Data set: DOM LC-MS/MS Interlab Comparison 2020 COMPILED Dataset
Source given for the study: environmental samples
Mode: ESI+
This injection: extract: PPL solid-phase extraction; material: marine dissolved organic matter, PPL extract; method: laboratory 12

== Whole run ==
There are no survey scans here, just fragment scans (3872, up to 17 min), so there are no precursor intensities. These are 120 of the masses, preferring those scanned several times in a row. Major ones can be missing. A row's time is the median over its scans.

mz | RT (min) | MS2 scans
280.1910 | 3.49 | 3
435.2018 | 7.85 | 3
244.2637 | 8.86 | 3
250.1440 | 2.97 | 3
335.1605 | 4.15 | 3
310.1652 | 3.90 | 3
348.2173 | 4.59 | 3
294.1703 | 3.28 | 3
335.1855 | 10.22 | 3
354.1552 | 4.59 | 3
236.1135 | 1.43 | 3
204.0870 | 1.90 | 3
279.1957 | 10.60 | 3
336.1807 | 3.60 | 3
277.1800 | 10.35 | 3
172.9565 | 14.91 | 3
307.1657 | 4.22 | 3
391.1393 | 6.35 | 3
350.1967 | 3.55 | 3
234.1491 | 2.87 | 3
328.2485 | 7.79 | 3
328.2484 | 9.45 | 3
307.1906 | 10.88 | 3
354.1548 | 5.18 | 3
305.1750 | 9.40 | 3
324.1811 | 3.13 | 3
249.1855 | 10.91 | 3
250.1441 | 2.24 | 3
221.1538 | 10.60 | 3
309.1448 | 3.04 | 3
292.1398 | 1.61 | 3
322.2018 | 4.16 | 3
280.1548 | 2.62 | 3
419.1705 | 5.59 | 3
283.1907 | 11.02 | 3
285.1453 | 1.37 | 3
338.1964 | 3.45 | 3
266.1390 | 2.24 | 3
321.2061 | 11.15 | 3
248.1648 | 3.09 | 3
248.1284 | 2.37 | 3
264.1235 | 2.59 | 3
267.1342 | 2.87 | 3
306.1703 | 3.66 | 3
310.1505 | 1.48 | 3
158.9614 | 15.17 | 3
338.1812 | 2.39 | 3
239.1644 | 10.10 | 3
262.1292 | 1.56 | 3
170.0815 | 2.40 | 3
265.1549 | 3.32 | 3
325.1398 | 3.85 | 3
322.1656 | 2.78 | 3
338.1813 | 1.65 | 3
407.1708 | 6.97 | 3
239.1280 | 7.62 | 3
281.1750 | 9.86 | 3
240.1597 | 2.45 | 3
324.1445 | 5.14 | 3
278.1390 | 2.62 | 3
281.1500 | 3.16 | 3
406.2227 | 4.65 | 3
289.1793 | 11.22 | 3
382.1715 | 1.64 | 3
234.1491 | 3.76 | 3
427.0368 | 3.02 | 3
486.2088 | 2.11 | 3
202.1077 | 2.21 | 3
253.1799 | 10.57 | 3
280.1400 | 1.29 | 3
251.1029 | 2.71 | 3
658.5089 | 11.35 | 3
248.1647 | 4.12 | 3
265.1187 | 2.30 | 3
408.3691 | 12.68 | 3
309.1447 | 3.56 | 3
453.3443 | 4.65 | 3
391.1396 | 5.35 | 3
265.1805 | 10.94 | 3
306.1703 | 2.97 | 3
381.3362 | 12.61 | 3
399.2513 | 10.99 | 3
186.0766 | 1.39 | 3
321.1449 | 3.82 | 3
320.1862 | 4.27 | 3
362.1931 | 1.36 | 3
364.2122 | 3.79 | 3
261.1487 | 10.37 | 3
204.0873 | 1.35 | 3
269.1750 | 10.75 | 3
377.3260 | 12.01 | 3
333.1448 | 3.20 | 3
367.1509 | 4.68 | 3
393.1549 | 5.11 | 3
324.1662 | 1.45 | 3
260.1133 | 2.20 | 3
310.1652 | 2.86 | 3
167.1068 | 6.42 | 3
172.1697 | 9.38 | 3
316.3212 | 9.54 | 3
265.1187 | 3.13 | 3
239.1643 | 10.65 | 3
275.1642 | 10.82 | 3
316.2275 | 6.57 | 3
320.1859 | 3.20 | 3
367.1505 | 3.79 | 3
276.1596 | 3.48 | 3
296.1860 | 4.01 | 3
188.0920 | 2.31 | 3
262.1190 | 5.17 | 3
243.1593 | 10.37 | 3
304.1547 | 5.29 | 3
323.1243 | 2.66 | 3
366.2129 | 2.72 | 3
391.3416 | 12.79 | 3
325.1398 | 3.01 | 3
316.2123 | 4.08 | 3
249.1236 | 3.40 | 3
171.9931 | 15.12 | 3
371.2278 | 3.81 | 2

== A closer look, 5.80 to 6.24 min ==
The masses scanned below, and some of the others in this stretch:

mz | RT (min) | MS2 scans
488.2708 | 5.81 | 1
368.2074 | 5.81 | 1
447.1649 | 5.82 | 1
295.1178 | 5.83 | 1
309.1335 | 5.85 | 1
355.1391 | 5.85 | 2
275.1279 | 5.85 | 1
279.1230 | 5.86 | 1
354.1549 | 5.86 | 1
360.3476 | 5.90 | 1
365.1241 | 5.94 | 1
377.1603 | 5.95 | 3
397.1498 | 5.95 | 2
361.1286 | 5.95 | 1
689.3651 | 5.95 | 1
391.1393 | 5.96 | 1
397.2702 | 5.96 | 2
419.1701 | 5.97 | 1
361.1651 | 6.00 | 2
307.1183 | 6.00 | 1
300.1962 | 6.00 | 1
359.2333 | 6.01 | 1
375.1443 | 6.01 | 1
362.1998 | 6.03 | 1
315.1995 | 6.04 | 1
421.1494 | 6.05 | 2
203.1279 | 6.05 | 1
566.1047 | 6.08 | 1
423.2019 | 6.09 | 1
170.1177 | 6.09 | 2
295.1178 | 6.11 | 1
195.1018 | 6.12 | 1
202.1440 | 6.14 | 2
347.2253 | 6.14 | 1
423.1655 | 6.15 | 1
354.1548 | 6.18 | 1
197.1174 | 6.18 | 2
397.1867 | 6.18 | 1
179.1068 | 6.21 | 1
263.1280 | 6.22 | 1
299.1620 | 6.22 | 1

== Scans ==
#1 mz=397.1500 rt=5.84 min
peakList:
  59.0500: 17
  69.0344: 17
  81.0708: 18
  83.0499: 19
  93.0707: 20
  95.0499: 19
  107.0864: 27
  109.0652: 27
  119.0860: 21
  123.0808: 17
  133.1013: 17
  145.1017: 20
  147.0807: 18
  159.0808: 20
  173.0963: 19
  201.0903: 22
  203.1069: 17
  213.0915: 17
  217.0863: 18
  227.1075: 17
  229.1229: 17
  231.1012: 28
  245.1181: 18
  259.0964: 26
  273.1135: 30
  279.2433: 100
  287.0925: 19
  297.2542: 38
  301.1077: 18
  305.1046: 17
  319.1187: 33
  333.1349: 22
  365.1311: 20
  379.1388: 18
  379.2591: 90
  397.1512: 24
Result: Reads as calcium adduct ion (CaC13H29N2O9+). Confidence 0.54.

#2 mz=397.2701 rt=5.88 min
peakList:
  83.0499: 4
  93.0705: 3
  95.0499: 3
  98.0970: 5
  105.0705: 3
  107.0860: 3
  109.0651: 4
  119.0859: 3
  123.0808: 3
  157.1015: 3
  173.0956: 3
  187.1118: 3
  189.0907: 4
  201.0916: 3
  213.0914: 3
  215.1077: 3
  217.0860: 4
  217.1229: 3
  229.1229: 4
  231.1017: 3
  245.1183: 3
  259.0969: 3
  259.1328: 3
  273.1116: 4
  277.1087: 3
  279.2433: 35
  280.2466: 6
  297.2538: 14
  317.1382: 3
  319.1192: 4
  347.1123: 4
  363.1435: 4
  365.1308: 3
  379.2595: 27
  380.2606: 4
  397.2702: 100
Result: Ion formula probably C21H37N2O5+. Confidence 0.72.
Peaks:
  83.0499 C5H7O+
  93.0705 C7H9+
  95.0499 C6H7O+
  98.0970 C6H12N+
  105.0705 C8H9+
  107.0860 C8H11+
  109.0651 C7H9O+
  119.0859 C9H11+
  157.1015 C12H13+
  187.1118 C13H15O+
  189.0907 C12H13O2+
  201.0916 C13H13O2+
  213.0914 C14H13O2+
  215.1077 C14H15O2+
  217.0860 C13H13O3+
  217.1229 C14H17O2+
  279.2433 C17H31N2O+
  297.2538 C17H33N2O2+
  379.2595 C21H35N2O4+ (H2O lost)
  397.2702 C21H37N2O5+ precursor

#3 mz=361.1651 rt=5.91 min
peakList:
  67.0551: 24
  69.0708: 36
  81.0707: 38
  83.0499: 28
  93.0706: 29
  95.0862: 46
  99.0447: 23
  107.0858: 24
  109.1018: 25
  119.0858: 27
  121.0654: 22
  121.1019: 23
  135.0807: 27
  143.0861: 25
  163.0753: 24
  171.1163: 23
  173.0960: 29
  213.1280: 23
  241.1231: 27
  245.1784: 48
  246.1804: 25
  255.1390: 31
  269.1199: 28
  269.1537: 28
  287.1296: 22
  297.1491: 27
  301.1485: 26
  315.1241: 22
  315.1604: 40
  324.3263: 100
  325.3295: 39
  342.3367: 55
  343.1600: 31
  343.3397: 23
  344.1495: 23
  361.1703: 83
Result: Ion C20H25O6+, likely [M+H]+ of C20H24O6; structure open. Confidence 0.81.
Structure candidates for C20H24O6 [M+H]+, most likely first:
  Triptolide, CC(C)C12OC1C1OC13C1(C)CCC4=C(COC4=O)C1CC1OC13C2O 6%
  CC(C)C12OC1C13OC1CC1C4=C(CCC1(C)C31OC1C2O)C(=O)OC4 5%
  other 89%
Peaks:
  67.0551 C5H7+
  69.0708 C5H9+
  81.0707 C6H9+
  83.0499 C5H7O+
  93.0706 C7H9+
  95.0862 C7H11+
  99.0447 C5H7O2+
  107.0858 C8H11+
  109.1018 C8H13+
  119.0858 C9H11+
  121.0654 C8H9O+
  135.0807 C9H11O+
  143.0861 C11H11+
  163.0753 C10H11O2+
  173.0960 C12H13O+
  213.1280 C15H17O+
  241.1231 C16H17O2+
  255.1390 C17H19O2+
  269.1537 C18H21O2+ (C2H4O4 lost)
  287.1296 C17H19O4+ (C3H6O2 lost)
  297.1491 C19H21O3+ (CH2O2 + H2O lost)
  315.1241 C18H19O5+ (C2H6O lost)
  315.1604 C19H23O4+ (CH2O2 lost)

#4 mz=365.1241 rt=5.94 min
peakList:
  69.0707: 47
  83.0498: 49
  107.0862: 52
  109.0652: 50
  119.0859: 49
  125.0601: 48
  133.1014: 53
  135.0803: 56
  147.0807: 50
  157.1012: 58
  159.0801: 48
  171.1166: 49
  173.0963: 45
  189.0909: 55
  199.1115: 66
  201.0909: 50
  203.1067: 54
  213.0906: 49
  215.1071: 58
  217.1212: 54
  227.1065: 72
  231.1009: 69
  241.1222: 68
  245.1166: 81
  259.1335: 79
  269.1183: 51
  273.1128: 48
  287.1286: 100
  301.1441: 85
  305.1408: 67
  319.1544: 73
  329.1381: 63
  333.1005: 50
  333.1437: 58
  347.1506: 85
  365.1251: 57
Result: Reads as calcium adduct ion (CaC16H25N2O3S+). Confidence 0.61.

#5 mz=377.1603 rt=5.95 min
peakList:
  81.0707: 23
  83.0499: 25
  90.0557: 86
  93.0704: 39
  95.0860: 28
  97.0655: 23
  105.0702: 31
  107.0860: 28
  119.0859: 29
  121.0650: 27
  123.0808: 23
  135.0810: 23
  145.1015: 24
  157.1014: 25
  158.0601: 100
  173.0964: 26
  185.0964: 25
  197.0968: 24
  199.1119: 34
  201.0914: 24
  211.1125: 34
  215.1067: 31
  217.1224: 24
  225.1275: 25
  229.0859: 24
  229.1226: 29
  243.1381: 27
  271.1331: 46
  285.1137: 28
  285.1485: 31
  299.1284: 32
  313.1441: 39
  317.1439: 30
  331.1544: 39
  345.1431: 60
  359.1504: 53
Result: Precursor loses H2O to 359.1504, CH2O2 to 331.1544, CH2O2 + H2O to 313.1441, C6H10O5 to 215.1067. Low-mass fragments fit 157.1014 C12H13+, 145.1015 C11H13+, 135.0810 C9H11O+, 119.0859 C9H11+, 107.0860 C8H11+, 105.0702 C8H9+, 97.0655 C6H9O+, 95.0860 C7H11+, 93.0704 C7H9+, 90.0557 C3H8NO2+, 83.0499 C5H7O+, 81.0707 C6H9+. No confident formula. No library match.

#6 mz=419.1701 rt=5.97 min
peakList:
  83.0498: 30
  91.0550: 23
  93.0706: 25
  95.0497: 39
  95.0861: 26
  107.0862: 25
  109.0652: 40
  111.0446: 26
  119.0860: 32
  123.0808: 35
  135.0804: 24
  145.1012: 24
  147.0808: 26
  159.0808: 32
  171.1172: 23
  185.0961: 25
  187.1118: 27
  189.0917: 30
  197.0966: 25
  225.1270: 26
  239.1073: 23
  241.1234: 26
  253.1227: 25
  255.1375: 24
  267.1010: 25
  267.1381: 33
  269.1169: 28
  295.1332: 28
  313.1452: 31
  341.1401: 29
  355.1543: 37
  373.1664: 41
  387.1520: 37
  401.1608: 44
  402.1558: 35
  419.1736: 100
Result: Composition C22H27O8+; not identified further. Confidence 0.98.
Peaks:
  83.0498 C5H7O+
  91.0550 C7H7+
  93.0706 C7H9+
  95.0497 C6H7O+
  95.0861 C7H11+
  107.0862 C8H11+
  109.0652 C7H9O+
  111.0446 C6H7O2+
  119.0860 C9H11+
  135.0804 C9H11O+
  145.1012 C11H13+
  147.0808 C10H11O+
  159.0808 C11H11O+
  171.1172 C13H15+
  185.0961 C13H13O+
  187.1118 C13H15O+
  189.0917 C12H13O2+
  197.0966 C14H13O+
  225.1270 C16H17O+
  239.1073 C16H15O2+
  241.1234 C16H17O2+
  253.1227 C17H17O2+
  255.1375 C17H19O2+
  267.1381 C18H19O2+
  269.1169 C17H17O3+
  295.1332 C19H19O3+
  313.1452 C19H21O4+
  341.1401 C20H21O5+ (C2H6O3 lost)
  355.1543 C21H23O5+ (CH2O2 + H2O lost)
  373.1664 C21H25O6+ (CH2O2 lost)
  401.1608 C22H25O7+ (H2O lost)
  419.1736 C22H27O8+ precursor

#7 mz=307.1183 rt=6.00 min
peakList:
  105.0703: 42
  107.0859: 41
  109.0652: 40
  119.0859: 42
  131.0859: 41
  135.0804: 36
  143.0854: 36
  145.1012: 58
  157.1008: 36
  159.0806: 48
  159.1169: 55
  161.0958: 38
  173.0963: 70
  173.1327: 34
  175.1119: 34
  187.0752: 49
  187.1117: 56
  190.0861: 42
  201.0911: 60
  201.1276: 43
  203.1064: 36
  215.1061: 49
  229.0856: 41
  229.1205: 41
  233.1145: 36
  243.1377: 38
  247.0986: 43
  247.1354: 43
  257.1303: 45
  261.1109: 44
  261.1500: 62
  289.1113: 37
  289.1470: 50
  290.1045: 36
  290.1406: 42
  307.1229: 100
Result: Ion C16H19O6+, likely [M+H]+ of C16H18O6; structure open. Confidence 0.85.
Peaks:
  105.0703 C8H9+
  107.0859 C8H11+
  109.0652 C7H9O+
  119.0859 C9H11+
  131.0859 C10H11+
  135.0804 C9H11O+
  143.0854 C11H11+
  145.1012 C11H13+
  157.1008 C12H13+
  159.0806 C11H11O+
  159.1169 C12H15+
  161.0958 C11H13O+
  173.0963 C12H13O+
  173.1327 C13H17+
  175.1119 C12H15O+
  187.0752 C12H11O2+
  187.1117 C13H15O+
  201.0911 C13H13O2+
  201.1276 C14H17O+
  203.1064 C13H15O2+
  229.0856 C14H13O3+ (C2H6O3 lost)
  247.0986 C14H15O4+ (C2H4O2 lost)

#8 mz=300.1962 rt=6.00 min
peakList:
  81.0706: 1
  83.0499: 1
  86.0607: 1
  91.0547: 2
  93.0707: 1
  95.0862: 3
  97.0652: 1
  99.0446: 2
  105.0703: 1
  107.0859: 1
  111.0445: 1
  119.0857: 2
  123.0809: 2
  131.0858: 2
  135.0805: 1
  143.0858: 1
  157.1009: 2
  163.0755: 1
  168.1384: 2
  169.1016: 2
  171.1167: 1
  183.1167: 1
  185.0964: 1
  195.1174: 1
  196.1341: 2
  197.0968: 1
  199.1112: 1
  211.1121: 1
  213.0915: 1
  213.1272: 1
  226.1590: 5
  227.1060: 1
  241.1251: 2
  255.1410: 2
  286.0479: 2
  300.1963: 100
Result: Ion C19H26NO2+, likely [M+H]+ of C19H25NO2; structure open. Confidence 0.77.
Peaks:
  81.0706 C6H9+
  83.0499 C5H7O+
  86.0607 C4H8NO+
  91.0547 C7H7+
  93.0707 C7H9+
  95.0862 C7H11+
  97.0652 C6H9O+
  99.0446 C5H7O2+
  105.0703 C8H9+
  107.0859 C8H11+
  111.0445 C6H7O2+
  119.0857 C9H11+
  131.0858 C10H11+
  135.0805 C9H11O+
  143.0858 C11H11+
  157.1009 C12H13+
  163.0755 C10H11O2+
  168.1384 C10H18NO+
  169.1016 C13H13+
  171.1167 C13H15+
  183.1167 C14H15+
  185.0964 C13H13O+
  195.1174 C15H15+
  196.1341 C11H18NO2+
  197.0968 C14H13O+
  211.1121 C15H15O+ (C4H11NO lost)
  213.0915 C14H13O2+ (C5H13N lost)
  213.1272 C15H17O+ (C4H9NO lost)
  226.1590 C16H20N+ (C3H6O2 lost)
  300.1963 C19H26NO2+ precursor

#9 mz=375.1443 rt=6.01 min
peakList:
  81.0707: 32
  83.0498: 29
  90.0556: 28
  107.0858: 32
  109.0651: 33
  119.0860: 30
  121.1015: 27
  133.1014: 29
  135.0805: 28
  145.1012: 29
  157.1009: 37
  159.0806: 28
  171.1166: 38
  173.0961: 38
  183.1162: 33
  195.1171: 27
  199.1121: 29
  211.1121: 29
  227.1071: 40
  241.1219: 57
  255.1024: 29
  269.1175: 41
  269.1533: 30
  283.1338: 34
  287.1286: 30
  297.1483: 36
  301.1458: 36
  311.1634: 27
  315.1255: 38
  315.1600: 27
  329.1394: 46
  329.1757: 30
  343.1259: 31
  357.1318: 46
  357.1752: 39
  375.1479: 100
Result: Composition C20H23O7+; not identified further. Confidence 0.99.
Peaks:
  81.0707 C6H9+
  83.0498 C5H7O+
  107.0858 C8H11+
  109.0651 C7H9O+
  119.0860 C9H11+
  135.0805 C9H11O+
  145.1012 C11H13+
  157.1009 C12H13+
  159.0806 C11H11O+
  171.1166 C13H15+
  173.0961 C12H13O+
  195.1171 C15H15+
  199.1121 C14H15O+
  211.1121 C15H15O+
  227.1071 C15H15O2+
  241.1219 C16H17O2+
  255.1024 C16H15O3+
  269.1175 C17H17O3+
  269.1533 C18H21O2+
  283.1338 C18H19O3+ (C2H4O4 lost)
  287.1286 C17H19O4+ (C3H4O3 lost)
  297.1483 C19H21O3+ (CH2O4 lost)
  301.1458 C18H21O4+ (C2H2O3 lost)
  315.1255 C18H19O5+ (C2H4O2 lost)
  329.1394 C19H21O5+ (CH2O2 lost)
  375.1479 C20H23O7+ precursor

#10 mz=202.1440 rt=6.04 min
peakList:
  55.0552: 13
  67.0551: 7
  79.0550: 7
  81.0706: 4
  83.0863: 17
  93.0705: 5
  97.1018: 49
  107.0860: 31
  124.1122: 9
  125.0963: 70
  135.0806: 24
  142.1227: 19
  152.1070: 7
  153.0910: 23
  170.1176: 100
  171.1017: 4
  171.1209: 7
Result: Ion C10H20NO3+, likely [M+H]+ of C10H19NO3; structure open. Confidence 0.99. Likely class: Fatty Acyls.
Structure candidates for C10H19NO3 [M+H]+, most likely first:
  methyl 9-amino-9-oxononanoate, COC(=O)CCCCCCCC(N)=O 42%
  10-amino-10-oxodecanoic acid, NC(=O)CCCCCCCCC(=O)O 3%
  8-amino-3,6-dimethyl-8-oxooctanoic acid, CC(CCC(C)CC(=O)O)CC(N)=O 3%
  other 52%
Peaks:
  55.0552 C4H7+
  67.0551 C5H7+
  79.0550 C6H7+
  81.0706 C6H9+
  83.0863 C6H11+
  93.0705 C7H9+
  97.1018 C7H13+
  107.0860 C8H11+
  124.1122 C8H14N+ (C2H6O3 lost)
  125.0963 C8H13O+ (C2H7NO2 lost)
  135.0806 C9H11O+
  142.1227 C8H16NO+ (C2H4O2 lost)
  152.1070 C9H14NO+
  153.0910 C9H13O2+
  170.1176 C9H16NO2+ (CH4O lost)
  171.1017 C9H15O3+ (CH5N lost)

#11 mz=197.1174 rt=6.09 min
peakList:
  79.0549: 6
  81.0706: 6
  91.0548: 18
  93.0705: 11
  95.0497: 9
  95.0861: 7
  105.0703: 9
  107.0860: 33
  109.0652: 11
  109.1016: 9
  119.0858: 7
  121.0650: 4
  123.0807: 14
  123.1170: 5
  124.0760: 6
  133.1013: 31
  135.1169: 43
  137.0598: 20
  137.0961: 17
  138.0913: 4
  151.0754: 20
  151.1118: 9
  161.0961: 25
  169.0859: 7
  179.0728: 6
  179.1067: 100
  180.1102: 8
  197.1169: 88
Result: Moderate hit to Loliolide, C12(C)CC(O)CC(C)(C)C1=CC(=O)O2; C11H16O3 as [M+H]+. The formula is firmer than the structure. (Organoheterocyclic compounds > Benzofurans).
Peaks:
  79.0549 C6H7+
  81.0706 C6H9+
  91.0548 C7H7+
  93.0705 C7H9+
  95.0497 C6H7O+
  95.0861 C7H11+
  105.0703 C8H9+ (C3H8O3 lost)
  107.0860 C8H11+ (C3H6O3 lost)
  109.0652 C7H9O+ (C4H8O2 lost)
  109.1016 C8H13+ (C3H4O3 lost)
  119.0858 C9H11+ (C2H6O3 lost)
  121.0650 C8H9O+ (C3H8O2 lost)
  123.1170 C9H15+ (C2H2O3 lost)
  135.1169 C10H15+ (CH2O3 lost)
  137.0598 C8H9O2+ (C3H8O lost)
  137.0961 C9H13O+ (C2H4O2 lost)
  151.0754 C9H11O2+ (C2H6O lost)
  151.1118 C10H15O+ (CH2O2 lost)
  161.0961 C11H13O+ (2 H2O lost)
  179.1067 C11H15O2+ (H2O lost)
  197.1169 C11H17O3+ precursor

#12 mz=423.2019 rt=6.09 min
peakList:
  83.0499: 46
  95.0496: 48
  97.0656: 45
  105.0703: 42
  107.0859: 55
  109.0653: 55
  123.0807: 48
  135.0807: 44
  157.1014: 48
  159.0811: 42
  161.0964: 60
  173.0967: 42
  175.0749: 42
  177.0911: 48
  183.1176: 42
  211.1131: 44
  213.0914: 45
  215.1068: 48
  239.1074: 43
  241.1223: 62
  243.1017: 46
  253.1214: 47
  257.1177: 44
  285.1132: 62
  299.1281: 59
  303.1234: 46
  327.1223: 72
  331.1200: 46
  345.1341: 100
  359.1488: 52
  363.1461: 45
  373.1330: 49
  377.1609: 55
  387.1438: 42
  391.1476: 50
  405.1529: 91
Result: Ion C22H31O8+, likely [M+H]+ of C22H30O8; structure open. Confidence 0.92.
Peaks:
  83.0499 C5H7O+
  95.0496 C6H7O+
  97.0656 C6H9O+
  105.0703 C8H9+
  107.0859 C8H11+
  109.0653 C7H9O+
  135.0807 C9H11O+
  157.1014 C12H13+
  159.0811 C11H11O+
  161.0964 C11H13O+
  173.0967 C12H13O+
  177.0911 C11H13O2+
  183.1176 C14H15+
  211.1131 C15H15O+
  213.0914 C14H13O2+
  215.1068 C14H15O2+
  241.1223 C16H17O2+
  243.1017 C15H15O3+
  257.1177 C16H17O3+
  303.1234 C17H19O5+
  327.1223 C19H19O5+
  345.1341 C19H21O6+
  359.1488 C20H23O6+
  363.1461 C19H23O7+ (C3H8O lost)
  377.1609 C20H25O7+ (C2H6O lost)

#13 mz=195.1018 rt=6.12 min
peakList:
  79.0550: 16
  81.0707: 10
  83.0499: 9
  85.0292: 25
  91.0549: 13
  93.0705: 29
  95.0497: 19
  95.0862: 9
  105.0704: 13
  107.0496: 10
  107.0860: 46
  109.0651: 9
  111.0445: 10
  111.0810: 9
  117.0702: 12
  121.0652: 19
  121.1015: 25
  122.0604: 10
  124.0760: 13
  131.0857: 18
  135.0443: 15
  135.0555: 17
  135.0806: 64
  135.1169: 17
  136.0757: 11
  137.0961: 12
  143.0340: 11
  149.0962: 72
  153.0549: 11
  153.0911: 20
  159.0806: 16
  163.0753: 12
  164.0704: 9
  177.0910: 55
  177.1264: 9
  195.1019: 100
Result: Composition C11H15O3+; not identified further. Confidence 1.00.
Peaks:
  79.0550 C6H7+
  81.0707 C6H9+
  83.0499 C5H7O+
  85.0292 C4H5O2+
  91.0549 C7H7+
  93.0705 C7H9+
  95.0497 C6H7O+
  95.0862 C7H11+
  105.0704 C8H9+ (C3H6O3 lost)
  107.0496 C7H7O+ (C4H8O2 lost)
  107.0860 C8H11+ (C3H4O3 lost)
  109.0651 C7H9O+ (C4H6O2 lost)
  111.0445 C6H7O2+ (C5H8O lost)
  111.0810 C7H11O+ (C4H4O2 lost)
  117.0702 C9H9+ (C2H6O3 lost)
  121.0652 C8H9O+ (C3H6O2 lost)
  131.0857 C10H11+ (CH2O2 + H2O lost)
  135.0443 C8H7O2+ (C3H8O lost)
  135.0806 C9H11O+ (C2H4O2 lost)
  137.0961 C9H13O+ (C2H2O2 lost)
  149.0962 C10H13O+ (CH2O2 lost)
  153.0549 C8H9O3+ (C3H6 lost)
  153.0911 C9H13O2+ (C2H2O lost)
  159.0806 C11H11O+ (2 H2O lost)
  163.0753 C10H11O2+ (CH4O lost)
  177.0910 C11H13O2+ (H2O lost)
  195.1019 C11H15O3+ precursor

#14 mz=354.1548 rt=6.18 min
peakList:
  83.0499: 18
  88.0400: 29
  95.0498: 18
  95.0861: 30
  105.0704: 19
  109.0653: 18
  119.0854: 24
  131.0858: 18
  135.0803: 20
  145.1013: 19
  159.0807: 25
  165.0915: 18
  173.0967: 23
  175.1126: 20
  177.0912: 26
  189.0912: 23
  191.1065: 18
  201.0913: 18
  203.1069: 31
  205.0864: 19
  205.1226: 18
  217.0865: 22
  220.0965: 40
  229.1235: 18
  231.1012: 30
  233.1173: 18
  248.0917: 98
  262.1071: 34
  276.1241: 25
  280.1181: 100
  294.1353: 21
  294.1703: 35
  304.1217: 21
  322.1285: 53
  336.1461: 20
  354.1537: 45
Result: Ion formula probably C17H24NO7+. Confidence 0.81.
Peaks:
  83.0499 C5H7O+
  95.0498 C6H7O+
  95.0861 C7H11+
  105.0704 C8H9+
  109.0653 C7H9O+
  119.0854 C9H11+
  131.0858 C10H11+
  135.0803 C9H11O+
  145.1013 C11H13+
  159.0807 C11H11O+
  165.0915 C10H13O2+
  173.0967 C12H13O+
  175.1126 C12H15O+
  177.0912 C11H13O2+
  189.0912 C12H13O2+
  191.1065 C12H15O2+
  201.0913 C13H13O2+
  203.1069 C13H15O2+
  205.0864 C12H13O3+
  205.1226 C13H17O2+
  217.0865 C13H13O3+
  220.0965 C12H14NO3+
  229.1235 C15H17O2+
  231.1012 C14H15O3+
  233.1173 C14H17O3+
  248.0917 C13H14NO4+
  262.1071 C14H16NO4+ (C3H8O3 lost)
  276.1241 C15H18NO4+ (C2H6O3 lost)
  280.1181 C14H18NO5+ (C3H6O2 lost)
  294.1353 C15H20NO5+ (C2H4O2 lost)
  322.1285 C16H20NO6+ (CH4O lost)
  336.1461 C17H22NO6+ (H2O lost)
  354.1537 C17H24NO7+ precursor

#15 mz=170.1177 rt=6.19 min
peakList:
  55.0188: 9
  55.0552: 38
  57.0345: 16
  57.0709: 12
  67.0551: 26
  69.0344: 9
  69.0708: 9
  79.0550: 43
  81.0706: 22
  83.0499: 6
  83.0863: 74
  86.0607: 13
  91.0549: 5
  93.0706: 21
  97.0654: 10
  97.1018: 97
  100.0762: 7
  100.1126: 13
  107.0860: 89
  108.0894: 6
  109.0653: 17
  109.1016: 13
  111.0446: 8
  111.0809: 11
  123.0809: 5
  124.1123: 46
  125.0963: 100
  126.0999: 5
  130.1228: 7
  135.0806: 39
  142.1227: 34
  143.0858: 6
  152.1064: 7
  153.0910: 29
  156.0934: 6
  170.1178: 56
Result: Composition C9H16NO2+; not identified further. May be an in-source fragment. Confidence 1.00.
Peaks:
  55.0188 C3H3O+
  55.0552 C4H7+
  57.0345 C3H5O+
  57.0709 C4H9+
  67.0551 C5H7+
  69.0344 C4H5O+
  69.0708 C5H9+
  79.0550 C6H7+ (C3H9NO2 lost)
  81.0706 C6H9+ (C3H7NO2 lost)
  83.0499 C5H7O+ (C4H9NO lost)
  83.0863 C6H11+ (C3H5NO2 lost)
  86.0607 C4H8NO+ (C5H8O lost)
  91.0549 C7H7+
  93.0706 C7H9+ (C2H7NO2 lost)
  97.0654 C6H9O+ (C3H7NO lost)
  97.1018 C7H13+ (C2H3NO2 lost)
  100.0762 C5H10NO+ (C4H6O lost)
  100.1126 C6H14N+ (C3H2O2 lost)
  107.0860 C8H11+ (CH5NO2 lost)
  109.0653 C7H9O+ (C2H7NO lost)
  109.1016 C8H13+ (CH3NO2 lost)
  111.0446 C6H7O2+ (C3H9N lost)
  111.0809 C7H11O+ (C2H5NO lost)
  124.1123 C8H14N+ (CH2O2 lost)
  125.0963 C8H13O+ (CH3NO lost)
  135.0806 C9H11O+ (H2O + NH3 lost)
  142.1227 C8H16NO+ (CO lost)
  153.0910 C9H13O2+ (NH3 lost)
  170.1178 C9H16NO2+ precursor

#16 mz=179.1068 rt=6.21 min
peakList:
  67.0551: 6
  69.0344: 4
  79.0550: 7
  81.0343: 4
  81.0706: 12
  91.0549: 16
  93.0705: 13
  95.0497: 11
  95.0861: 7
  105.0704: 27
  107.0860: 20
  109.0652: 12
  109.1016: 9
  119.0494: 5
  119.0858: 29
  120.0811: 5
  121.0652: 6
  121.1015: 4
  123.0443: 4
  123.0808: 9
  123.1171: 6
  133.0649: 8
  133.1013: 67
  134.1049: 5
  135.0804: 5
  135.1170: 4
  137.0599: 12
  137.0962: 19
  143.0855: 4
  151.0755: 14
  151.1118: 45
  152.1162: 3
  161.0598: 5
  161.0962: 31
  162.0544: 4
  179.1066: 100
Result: Composition C11H15O2+; not identified further. Confidence 1.00.
Peaks:
  67.0551 C5H7+
  69.0344 C4H5O+
  79.0550 C6H7+
  81.0343 C5H5O+ (C6H10O lost)
  81.0706 C6H9+ (C5H6O2 lost)
  91.0549 C7H7+ (C4H8O2 lost)
  93.0705 C7H9+ (C4H6O2 lost)
  95.0497 C6H7O+ (C5H8O lost)
  95.0861 C7H11+ (C4H4O2 lost)
  105.0704 C8H9+ (C3H6O2 lost)
  107.0860 C8H11+ (C3H4O2 lost)
  109.0652 C7H9O+ (C4H6O lost)
  109.1016 C8H13+ (C3H2O2 lost)
  119.0494 C8H7O+ (C3H8O lost)
  119.0858 C9H11+ (C2H4O2 lost)
  121.0652 C8H9O+ (C3H6O lost)
  123.0443 C7H7O2+ (C4H8 lost)
  123.1171 C9H15+ (C2O2 lost)
  133.0649 C9H9O+ (C2H6O lost)
  135.0804 C9H11O+ (C2H4O lost)
  135.1170 C10H15+ (CO2 lost)
  137.0599 C8H9O2+ (C3H6 lost)
  137.0962 C9H13O+ (C2H2O lost)
  143.0855 C11H11+ (2 H2O lost)
  151.0755 C9H11O2+ (C2H4 lost)
  151.1118 C10H15O+ (CO lost)
  161.0962 C11H13O+ (H2O lost)
  179.1066 C11H15O2+ precursor

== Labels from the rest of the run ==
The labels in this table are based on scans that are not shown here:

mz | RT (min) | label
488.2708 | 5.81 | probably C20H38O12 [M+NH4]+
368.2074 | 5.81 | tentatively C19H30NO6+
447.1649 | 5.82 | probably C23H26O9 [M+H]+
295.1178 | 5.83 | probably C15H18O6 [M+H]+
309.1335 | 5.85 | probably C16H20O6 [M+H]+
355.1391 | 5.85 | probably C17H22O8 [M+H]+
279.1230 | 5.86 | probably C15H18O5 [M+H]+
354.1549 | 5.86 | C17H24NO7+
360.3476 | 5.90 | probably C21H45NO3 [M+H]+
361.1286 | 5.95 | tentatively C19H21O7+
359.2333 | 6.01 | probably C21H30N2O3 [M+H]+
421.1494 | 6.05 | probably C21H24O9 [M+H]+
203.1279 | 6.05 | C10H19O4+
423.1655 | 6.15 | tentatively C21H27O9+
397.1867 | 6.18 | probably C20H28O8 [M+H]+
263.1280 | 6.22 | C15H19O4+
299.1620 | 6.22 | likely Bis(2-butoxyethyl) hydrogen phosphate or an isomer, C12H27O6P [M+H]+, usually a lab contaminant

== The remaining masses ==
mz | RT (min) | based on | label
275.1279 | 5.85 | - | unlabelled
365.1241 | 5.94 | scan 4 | probably a calcium adduct ion
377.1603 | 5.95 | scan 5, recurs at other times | unlabelled (perhaps background, or a peak's tail)
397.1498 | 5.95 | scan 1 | probably a calcium adduct ion
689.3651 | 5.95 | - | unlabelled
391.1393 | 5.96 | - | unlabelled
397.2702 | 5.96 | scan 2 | tentatively C21H37N2O5+
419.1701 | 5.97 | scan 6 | C22H27O8+
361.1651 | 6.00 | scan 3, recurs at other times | probably C20H24O6 [M+H]+ (perhaps background, or a peak's tail)
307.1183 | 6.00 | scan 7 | probably C16H18O6 [M+H]+
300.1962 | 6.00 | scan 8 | probably C19H25NO2 [M+H]+
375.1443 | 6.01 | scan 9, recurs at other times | C20H23O7+ (perhaps background, or a peak's tail)
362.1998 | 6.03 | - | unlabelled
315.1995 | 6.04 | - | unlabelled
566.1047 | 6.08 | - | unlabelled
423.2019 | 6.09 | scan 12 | probably C22H30O8 [M+H]+
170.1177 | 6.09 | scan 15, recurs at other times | C9H16NO2+ (perhaps background, or a peak's tail)
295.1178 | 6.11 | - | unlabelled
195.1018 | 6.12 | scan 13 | C11H15O3+
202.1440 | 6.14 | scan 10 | probably C10H19NO3 [M+H]+
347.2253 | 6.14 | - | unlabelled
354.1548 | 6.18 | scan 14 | tentatively C17H24NO7+
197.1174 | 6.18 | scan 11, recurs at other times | tentatively Loliolide or an isomer, C11H16O3 [M+H]+ (perhaps background, or a peak's tail)
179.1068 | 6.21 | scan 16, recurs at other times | C11H15O2+ (perhaps background, or a peak's tail)